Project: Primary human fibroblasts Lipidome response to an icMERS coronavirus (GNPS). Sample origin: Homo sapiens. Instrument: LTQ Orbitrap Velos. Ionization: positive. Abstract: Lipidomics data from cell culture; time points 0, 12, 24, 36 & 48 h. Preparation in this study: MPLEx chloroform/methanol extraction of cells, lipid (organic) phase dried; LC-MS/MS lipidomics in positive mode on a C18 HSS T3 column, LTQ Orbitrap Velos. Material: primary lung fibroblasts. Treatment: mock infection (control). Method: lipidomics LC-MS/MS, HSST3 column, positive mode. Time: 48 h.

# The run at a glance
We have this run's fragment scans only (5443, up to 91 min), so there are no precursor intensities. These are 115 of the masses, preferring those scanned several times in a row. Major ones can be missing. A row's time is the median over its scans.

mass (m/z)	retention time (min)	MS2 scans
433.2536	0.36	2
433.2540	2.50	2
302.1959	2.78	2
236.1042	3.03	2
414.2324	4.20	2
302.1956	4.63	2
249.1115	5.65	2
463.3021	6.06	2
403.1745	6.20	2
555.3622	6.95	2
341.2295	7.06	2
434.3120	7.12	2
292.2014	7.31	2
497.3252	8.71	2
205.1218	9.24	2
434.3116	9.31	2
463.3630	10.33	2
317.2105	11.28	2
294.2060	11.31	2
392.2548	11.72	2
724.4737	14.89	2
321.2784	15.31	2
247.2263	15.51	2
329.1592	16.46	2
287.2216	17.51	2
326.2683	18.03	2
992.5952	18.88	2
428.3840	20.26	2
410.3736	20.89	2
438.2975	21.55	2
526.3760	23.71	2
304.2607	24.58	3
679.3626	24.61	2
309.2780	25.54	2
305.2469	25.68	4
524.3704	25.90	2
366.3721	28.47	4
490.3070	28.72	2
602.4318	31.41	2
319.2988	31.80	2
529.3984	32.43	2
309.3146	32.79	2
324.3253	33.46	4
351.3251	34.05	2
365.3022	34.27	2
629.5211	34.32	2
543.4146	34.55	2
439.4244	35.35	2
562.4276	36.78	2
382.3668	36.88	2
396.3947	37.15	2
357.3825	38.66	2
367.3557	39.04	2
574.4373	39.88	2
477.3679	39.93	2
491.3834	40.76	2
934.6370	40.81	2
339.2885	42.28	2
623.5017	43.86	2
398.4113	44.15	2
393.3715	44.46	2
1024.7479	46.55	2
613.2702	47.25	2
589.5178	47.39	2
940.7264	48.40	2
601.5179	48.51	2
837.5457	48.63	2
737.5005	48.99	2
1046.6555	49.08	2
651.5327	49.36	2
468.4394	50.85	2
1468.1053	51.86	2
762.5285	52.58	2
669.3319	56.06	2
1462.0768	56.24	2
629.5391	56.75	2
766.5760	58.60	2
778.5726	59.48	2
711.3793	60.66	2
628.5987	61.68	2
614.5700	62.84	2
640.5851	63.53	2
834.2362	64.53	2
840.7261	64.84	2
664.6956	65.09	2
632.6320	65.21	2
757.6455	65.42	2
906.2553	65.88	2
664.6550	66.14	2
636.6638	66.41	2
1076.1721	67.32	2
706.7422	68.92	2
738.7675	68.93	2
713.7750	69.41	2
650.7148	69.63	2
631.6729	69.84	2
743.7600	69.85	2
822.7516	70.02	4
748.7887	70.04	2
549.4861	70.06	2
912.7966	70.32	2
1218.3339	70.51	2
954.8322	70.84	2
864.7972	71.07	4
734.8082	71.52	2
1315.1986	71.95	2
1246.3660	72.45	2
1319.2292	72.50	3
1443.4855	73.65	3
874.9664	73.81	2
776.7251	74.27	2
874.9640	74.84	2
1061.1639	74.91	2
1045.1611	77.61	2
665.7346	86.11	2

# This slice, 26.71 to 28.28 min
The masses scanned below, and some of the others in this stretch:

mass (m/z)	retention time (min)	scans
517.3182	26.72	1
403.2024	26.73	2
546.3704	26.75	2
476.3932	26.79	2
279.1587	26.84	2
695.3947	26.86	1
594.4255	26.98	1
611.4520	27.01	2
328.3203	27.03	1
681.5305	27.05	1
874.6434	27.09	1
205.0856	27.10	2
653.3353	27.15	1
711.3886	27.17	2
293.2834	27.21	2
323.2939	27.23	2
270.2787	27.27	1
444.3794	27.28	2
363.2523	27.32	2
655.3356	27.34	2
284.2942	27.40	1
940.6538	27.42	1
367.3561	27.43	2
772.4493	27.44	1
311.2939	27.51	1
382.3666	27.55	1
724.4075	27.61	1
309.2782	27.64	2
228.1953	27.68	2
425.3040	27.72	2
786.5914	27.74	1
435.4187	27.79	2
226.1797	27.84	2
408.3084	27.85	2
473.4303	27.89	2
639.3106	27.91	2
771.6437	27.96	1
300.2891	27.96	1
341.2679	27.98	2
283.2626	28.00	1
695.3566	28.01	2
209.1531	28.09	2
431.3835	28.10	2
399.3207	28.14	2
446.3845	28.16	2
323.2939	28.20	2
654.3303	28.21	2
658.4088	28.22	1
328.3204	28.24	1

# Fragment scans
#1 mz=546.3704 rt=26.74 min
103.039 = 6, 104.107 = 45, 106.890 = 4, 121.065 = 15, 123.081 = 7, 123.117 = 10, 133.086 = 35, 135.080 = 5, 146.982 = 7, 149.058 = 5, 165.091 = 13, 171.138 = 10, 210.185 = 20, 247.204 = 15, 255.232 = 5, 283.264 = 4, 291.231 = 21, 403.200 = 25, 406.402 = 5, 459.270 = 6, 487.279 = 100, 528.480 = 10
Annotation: Low-mass fragments fit 123.117 C9H15+, 123.081 C8H11O+, 104.107 C5H14NO+, 103.039 C4H7O3+. Often a marker: 104.107 (choline); isomers are possible. No confident formula. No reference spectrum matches.

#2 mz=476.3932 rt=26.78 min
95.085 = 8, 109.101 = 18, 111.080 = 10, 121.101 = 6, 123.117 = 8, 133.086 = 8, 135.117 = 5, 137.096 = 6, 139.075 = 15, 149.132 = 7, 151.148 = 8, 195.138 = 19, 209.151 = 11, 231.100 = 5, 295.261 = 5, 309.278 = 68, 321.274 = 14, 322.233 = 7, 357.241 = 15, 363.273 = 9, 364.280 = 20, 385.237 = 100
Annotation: Likely formula C26H50O6 ([M+NH4]+, ion C26H54NO6+). Much of the strong signal is not assigned to this ion.

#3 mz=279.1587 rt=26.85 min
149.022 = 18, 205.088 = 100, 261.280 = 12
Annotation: The ion is C16H23O4+. A better scan would help confirm this.

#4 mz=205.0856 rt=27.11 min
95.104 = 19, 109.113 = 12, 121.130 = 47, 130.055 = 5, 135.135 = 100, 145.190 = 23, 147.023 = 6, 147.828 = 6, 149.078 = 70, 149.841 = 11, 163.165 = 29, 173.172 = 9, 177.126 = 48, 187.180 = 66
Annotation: The ion is C12H13O3+. A better scan would help confirm this. Much of the strong signal is not assigned to this ion.

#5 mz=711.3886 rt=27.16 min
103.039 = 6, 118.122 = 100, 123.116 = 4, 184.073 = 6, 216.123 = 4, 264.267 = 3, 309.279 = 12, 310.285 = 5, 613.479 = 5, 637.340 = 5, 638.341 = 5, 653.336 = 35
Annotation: Low-mass fragments fit 118.122 C6H16NO+, 103.039 C4H7O3+. No confident formula. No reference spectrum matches.

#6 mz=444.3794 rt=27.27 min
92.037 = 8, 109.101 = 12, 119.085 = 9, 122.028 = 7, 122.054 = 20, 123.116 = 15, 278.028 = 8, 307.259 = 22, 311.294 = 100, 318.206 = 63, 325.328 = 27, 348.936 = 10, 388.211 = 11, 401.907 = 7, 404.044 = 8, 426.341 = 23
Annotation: Low-mass fragments fit 123.116 C9H15+, 119.085 C9H11+, 109.101 C8H13+. No confident formula. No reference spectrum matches.

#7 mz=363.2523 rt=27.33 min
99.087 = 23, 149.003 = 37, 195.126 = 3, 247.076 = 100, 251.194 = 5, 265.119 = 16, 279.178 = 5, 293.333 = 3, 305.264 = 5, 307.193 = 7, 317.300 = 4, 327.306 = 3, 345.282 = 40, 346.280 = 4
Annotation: The ion is C22H35O4+. A better scan would help confirm this. Much of the strong signal is not assigned to this ion.

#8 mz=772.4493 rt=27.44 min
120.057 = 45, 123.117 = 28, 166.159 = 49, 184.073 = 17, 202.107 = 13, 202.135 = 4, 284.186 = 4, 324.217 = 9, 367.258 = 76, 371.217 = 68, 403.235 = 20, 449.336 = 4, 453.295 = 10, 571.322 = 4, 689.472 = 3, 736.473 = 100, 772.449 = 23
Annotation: Mass differences fit HCl to 736.473. Low-mass fragments fit 166.159 C11H20N+, 123.117 C9H15+. No confident formula. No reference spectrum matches.

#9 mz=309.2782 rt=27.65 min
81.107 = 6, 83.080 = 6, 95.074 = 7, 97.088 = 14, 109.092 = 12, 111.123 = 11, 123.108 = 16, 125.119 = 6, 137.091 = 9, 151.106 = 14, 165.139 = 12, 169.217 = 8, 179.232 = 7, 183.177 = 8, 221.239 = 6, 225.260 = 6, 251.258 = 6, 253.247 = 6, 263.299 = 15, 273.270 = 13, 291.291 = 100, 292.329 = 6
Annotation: Best ion formula, uncertain: C20H37O2+. Much of the strong signal is not assigned to this ion.

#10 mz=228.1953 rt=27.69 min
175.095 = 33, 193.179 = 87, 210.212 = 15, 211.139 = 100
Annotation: The ion is C13H26NO2+. Much of the strong signal is not assigned to this ion.

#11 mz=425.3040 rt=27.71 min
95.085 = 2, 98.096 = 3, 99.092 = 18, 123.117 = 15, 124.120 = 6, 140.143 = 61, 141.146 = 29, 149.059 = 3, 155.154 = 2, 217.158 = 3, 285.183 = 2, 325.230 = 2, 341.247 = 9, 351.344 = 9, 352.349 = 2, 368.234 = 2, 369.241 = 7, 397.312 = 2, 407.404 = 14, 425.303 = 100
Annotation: Mass differences fit C4H8 to 369.241. Low-mass fragments fit 140.143 C9H18N+, 123.117 C9H15+, 99.092 C5H11N2+, 98.096 C6H12N+. No confident formula. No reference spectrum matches.

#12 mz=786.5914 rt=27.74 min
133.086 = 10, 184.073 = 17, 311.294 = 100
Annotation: Best ion formula, uncertain: C40H84NO13+. (p = 0.67).
Structure candidates for C40H80O13 [M+NH4]+, most likely first: 0.48 CCCCCCCCCCCCCCCCCC(=O)OCCOCCOCCOCCOCCOCCOCCOCCOCCOCCOCCO; 0.52 other
Annotated peaks: 133.086: C6H13O3+; 311.294: C20H39O2+

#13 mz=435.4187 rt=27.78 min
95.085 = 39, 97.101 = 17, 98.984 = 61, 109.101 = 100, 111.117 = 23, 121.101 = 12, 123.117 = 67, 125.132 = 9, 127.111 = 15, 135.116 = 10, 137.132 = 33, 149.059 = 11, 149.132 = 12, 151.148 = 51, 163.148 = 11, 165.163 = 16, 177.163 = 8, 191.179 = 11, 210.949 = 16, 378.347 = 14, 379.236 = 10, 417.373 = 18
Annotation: Low-mass fragments fit 165.163 C12H21+, 163.148 C12H19+, 151.148 C11H19+, 149.132 C11H17+, 137.132 C10H17+, 135.116 C10H15+, 125.132 C9H17+, 123.117 C9H15+, 121.101 C9H13+, 111.117 C8H15+, 109.101 C8H13+, 97.101 C7H13+, 95.085 C7H11+. No confident formula. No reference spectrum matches.

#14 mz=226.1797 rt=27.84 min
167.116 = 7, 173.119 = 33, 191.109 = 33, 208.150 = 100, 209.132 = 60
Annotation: The ion is C13H24NO2+. A better scan would help confirm this. Much of the strong signal is not assigned to this ion.

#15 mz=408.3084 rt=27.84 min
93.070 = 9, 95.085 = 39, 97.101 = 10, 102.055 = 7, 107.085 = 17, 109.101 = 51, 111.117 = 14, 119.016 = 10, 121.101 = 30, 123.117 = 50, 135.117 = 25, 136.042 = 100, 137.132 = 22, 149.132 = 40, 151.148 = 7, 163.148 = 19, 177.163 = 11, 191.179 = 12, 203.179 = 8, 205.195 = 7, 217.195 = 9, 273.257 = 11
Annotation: Low-mass fragments fit 163.148 C12H19+, 151.148 C11H19+, 149.132 C11H17+, 137.132 C10H17+, 135.117 C10H15+, 123.117 C9H15+, 121.101 C9H13+, 111.117 C8H15+, 109.101 C8H13+, 107.085 C8H11+, 102.055 C4H8NO2+, 97.101 C7H13+, 95.085 C7H11+, 93.070 C7H9+. No confident formula. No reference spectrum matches.

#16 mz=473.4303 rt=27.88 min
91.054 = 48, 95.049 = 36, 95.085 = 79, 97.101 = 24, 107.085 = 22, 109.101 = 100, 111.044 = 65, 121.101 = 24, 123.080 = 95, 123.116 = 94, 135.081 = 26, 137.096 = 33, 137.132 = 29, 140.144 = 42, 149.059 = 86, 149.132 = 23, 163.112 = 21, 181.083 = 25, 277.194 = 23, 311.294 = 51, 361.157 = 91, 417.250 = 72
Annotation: Low-mass fragments fit 163.112 C11H15O+, 149.132 C11H17+, 140.144 C9H18N+, 137.132 C10H17+, 135.081 C9H11O+, 123.116 C9H15+, 121.101 C9H13+, 109.101 C8H13+, 107.085 C8H11+, 97.101 C7H13+, 95.085 C7H11+, 91.054 C7H7+. Often a marker: 91.054 (benzyl or tropylium); isomers are possible. Candidate ion formulas, none certain: C27H57N2O4+ 0.34. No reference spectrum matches.

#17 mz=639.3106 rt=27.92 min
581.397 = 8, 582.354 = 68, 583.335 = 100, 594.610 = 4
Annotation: Best ion formula, uncertain: C44H39N4O+. A better scan would help confirm this. Much of the strong signal is not assigned to this ion.

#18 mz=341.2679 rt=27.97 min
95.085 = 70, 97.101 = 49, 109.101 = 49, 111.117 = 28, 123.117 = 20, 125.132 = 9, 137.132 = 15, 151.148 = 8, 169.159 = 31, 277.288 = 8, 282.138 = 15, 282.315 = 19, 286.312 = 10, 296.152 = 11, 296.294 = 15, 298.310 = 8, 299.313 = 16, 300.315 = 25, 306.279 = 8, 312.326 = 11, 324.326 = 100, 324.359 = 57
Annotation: Best ion formula, uncertain: C20H37O4+. Another ion of the same compound would help confirm this.

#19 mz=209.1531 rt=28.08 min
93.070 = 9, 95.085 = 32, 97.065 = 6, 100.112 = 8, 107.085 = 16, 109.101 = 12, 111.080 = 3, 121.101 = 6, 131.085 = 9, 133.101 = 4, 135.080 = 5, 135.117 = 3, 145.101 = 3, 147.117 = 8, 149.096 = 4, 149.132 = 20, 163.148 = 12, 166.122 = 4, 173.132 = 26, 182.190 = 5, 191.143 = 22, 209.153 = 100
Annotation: The ion is C13H21O2+. (p = 1.00).
Annotated peaks: 93.070: C7H9+; 95.085: C7H11+; 97.065: C6H9O+; 107.085: C8H11+; 109.101: C8H13+; 111.080: C7H11O+ (loss of C6H10O); 121.101: C9H13+ (loss of C4H8O2); 131.085: C10H11+; 133.101: C10H13+ (loss of C3H8O2); 135.080: C9H11O+ (loss of C4H10O); 135.117: C10H15+ (loss of C3H6O2); 145.101: C11H13+; 147.117: C11H15+ (loss of C2H6O2); 149.096: C10H13O+ (loss of C3H8O); 149.132: C11H17+ (loss of C2H4O2); 163.148: C12H19+ (loss of CH2O2); 173.132: C13H17+ (loss of 2 H2O); 191.143: C13H19O+ (loss of H2O); 209.153: C13H21O2+ precursor

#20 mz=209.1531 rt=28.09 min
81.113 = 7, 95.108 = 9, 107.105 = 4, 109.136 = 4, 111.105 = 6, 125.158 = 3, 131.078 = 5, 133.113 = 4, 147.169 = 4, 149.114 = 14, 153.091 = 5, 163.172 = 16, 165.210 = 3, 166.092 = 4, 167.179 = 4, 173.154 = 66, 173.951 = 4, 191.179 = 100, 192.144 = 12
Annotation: Best ion formula, uncertain: C13H21O2+. Much of the strong signal is not assigned to this ion.

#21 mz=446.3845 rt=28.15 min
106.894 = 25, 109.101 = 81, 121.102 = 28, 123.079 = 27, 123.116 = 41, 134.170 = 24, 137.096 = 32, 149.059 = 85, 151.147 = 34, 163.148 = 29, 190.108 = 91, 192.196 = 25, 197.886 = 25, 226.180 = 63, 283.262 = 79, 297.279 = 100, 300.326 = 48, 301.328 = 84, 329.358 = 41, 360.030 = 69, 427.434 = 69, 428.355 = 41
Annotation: Mass differences fit C6H10O4 to 300.326. Low-mass fragments fit 163.148 C12H19+, 121.102 C9H13+, 109.101 C8H13+. No confident formula. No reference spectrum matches.

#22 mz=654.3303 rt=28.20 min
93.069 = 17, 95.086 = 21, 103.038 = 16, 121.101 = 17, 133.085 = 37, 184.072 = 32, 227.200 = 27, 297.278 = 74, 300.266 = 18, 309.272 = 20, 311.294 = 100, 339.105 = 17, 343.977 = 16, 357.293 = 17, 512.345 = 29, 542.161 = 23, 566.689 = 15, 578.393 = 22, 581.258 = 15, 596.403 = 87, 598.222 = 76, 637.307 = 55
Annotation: Best ion formula, uncertain: C33H54NO8P2+. The call may need more than this one scan. (p = 0.53).
Annotated peaks: 93.069: C7H9+; 95.086: C7H11+; 103.038: C4H7O3+; 121.101: C9H13+; 184.072: C5H15NO4P+; 227.200: C14H27O2+; 297.278: C19H37O2+; 311.294: C20H39O2+; 512.345: C32H48O5+•; 637.307: C33H51O8P2+ (loss of NH3)

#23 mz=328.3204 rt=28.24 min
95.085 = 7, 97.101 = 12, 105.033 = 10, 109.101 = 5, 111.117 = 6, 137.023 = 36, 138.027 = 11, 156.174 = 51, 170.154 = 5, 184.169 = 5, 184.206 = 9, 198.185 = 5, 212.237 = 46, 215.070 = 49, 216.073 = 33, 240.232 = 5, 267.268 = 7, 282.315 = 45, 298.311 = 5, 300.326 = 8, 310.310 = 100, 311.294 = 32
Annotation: Likely formula C20H41NO2 ([M+H]+, ion C20H42NO2+). (p = 0.96).
Annotated peaks: 95.085: C7H11+; 97.101: C7H13+; 109.101: C8H13+; 111.117: C8H15+; 156.174: C10H22N+; 170.154: C10H20NO+; 184.169: C11H22NO+; 184.206: C12H26N+; 198.185: C12H24NO+; 212.237: C14H30N+; 240.232: C15H30NO+ (loss of C5H12O); 267.268: C18H35O+ (loss of C2H7NO); 282.315: C19H40N+ (loss of CH2O2); 298.311: C19H40NO+ (loss of CH2O); 300.326: C19H42NO+ (loss of CO); 310.310: C20H40NO+ (loss of H2O); 311.294: C20H39O2+ (loss of NH3)

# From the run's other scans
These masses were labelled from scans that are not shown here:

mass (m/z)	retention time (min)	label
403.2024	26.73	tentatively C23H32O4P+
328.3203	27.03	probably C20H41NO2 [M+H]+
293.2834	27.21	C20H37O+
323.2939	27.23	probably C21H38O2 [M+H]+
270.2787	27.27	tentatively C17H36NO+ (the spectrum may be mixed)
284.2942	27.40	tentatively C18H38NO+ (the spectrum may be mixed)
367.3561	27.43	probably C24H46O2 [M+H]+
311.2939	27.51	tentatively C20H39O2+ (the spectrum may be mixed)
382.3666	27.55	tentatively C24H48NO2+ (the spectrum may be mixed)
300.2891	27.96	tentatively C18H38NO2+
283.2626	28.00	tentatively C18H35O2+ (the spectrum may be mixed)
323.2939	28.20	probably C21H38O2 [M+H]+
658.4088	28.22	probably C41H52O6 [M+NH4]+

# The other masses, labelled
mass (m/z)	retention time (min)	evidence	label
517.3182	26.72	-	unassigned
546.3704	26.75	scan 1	unassigned
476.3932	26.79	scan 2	probably C26H50O6 [M+NH4]+ (the spectrum may be mixed)
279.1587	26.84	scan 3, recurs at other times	probably C16H23O4+ (perhaps background, or a peak's tail)
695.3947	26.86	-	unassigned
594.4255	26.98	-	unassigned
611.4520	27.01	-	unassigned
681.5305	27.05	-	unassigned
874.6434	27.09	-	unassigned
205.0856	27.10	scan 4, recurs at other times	probably C12H13O3+ (the spectrum may be mixed) (perhaps background, or a peak's tail)
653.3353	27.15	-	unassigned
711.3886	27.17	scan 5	unassigned
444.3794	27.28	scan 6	unassigned
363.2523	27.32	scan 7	probably C22H35O4+ (the spectrum may be mixed)
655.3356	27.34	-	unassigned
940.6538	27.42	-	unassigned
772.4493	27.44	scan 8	unassigned
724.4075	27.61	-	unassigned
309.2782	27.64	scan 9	tentatively C20H37O2+ (the spectrum may be mixed)
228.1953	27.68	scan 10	probably C13H26NO2+ (the spectrum may be mixed)
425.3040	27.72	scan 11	unassigned
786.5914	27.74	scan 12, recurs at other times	tentatively C40H84NO13+ (perhaps background, or a peak's tail)
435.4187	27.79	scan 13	unassigned
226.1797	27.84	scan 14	probably C13H24NO2+ (the spectrum may be mixed)
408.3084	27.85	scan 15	unassigned
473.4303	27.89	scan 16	unassigned
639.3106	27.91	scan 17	tentatively C44H39N4O+ (the spectrum may be mixed)
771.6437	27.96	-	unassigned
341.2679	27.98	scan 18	tentatively C20H37O4+
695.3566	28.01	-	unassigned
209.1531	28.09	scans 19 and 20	C13H21O2+
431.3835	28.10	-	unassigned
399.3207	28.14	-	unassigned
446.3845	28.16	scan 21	unassigned
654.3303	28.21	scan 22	tentatively C33H54NO8P2+
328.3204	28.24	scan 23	probably C20H41NO2 [M+H]+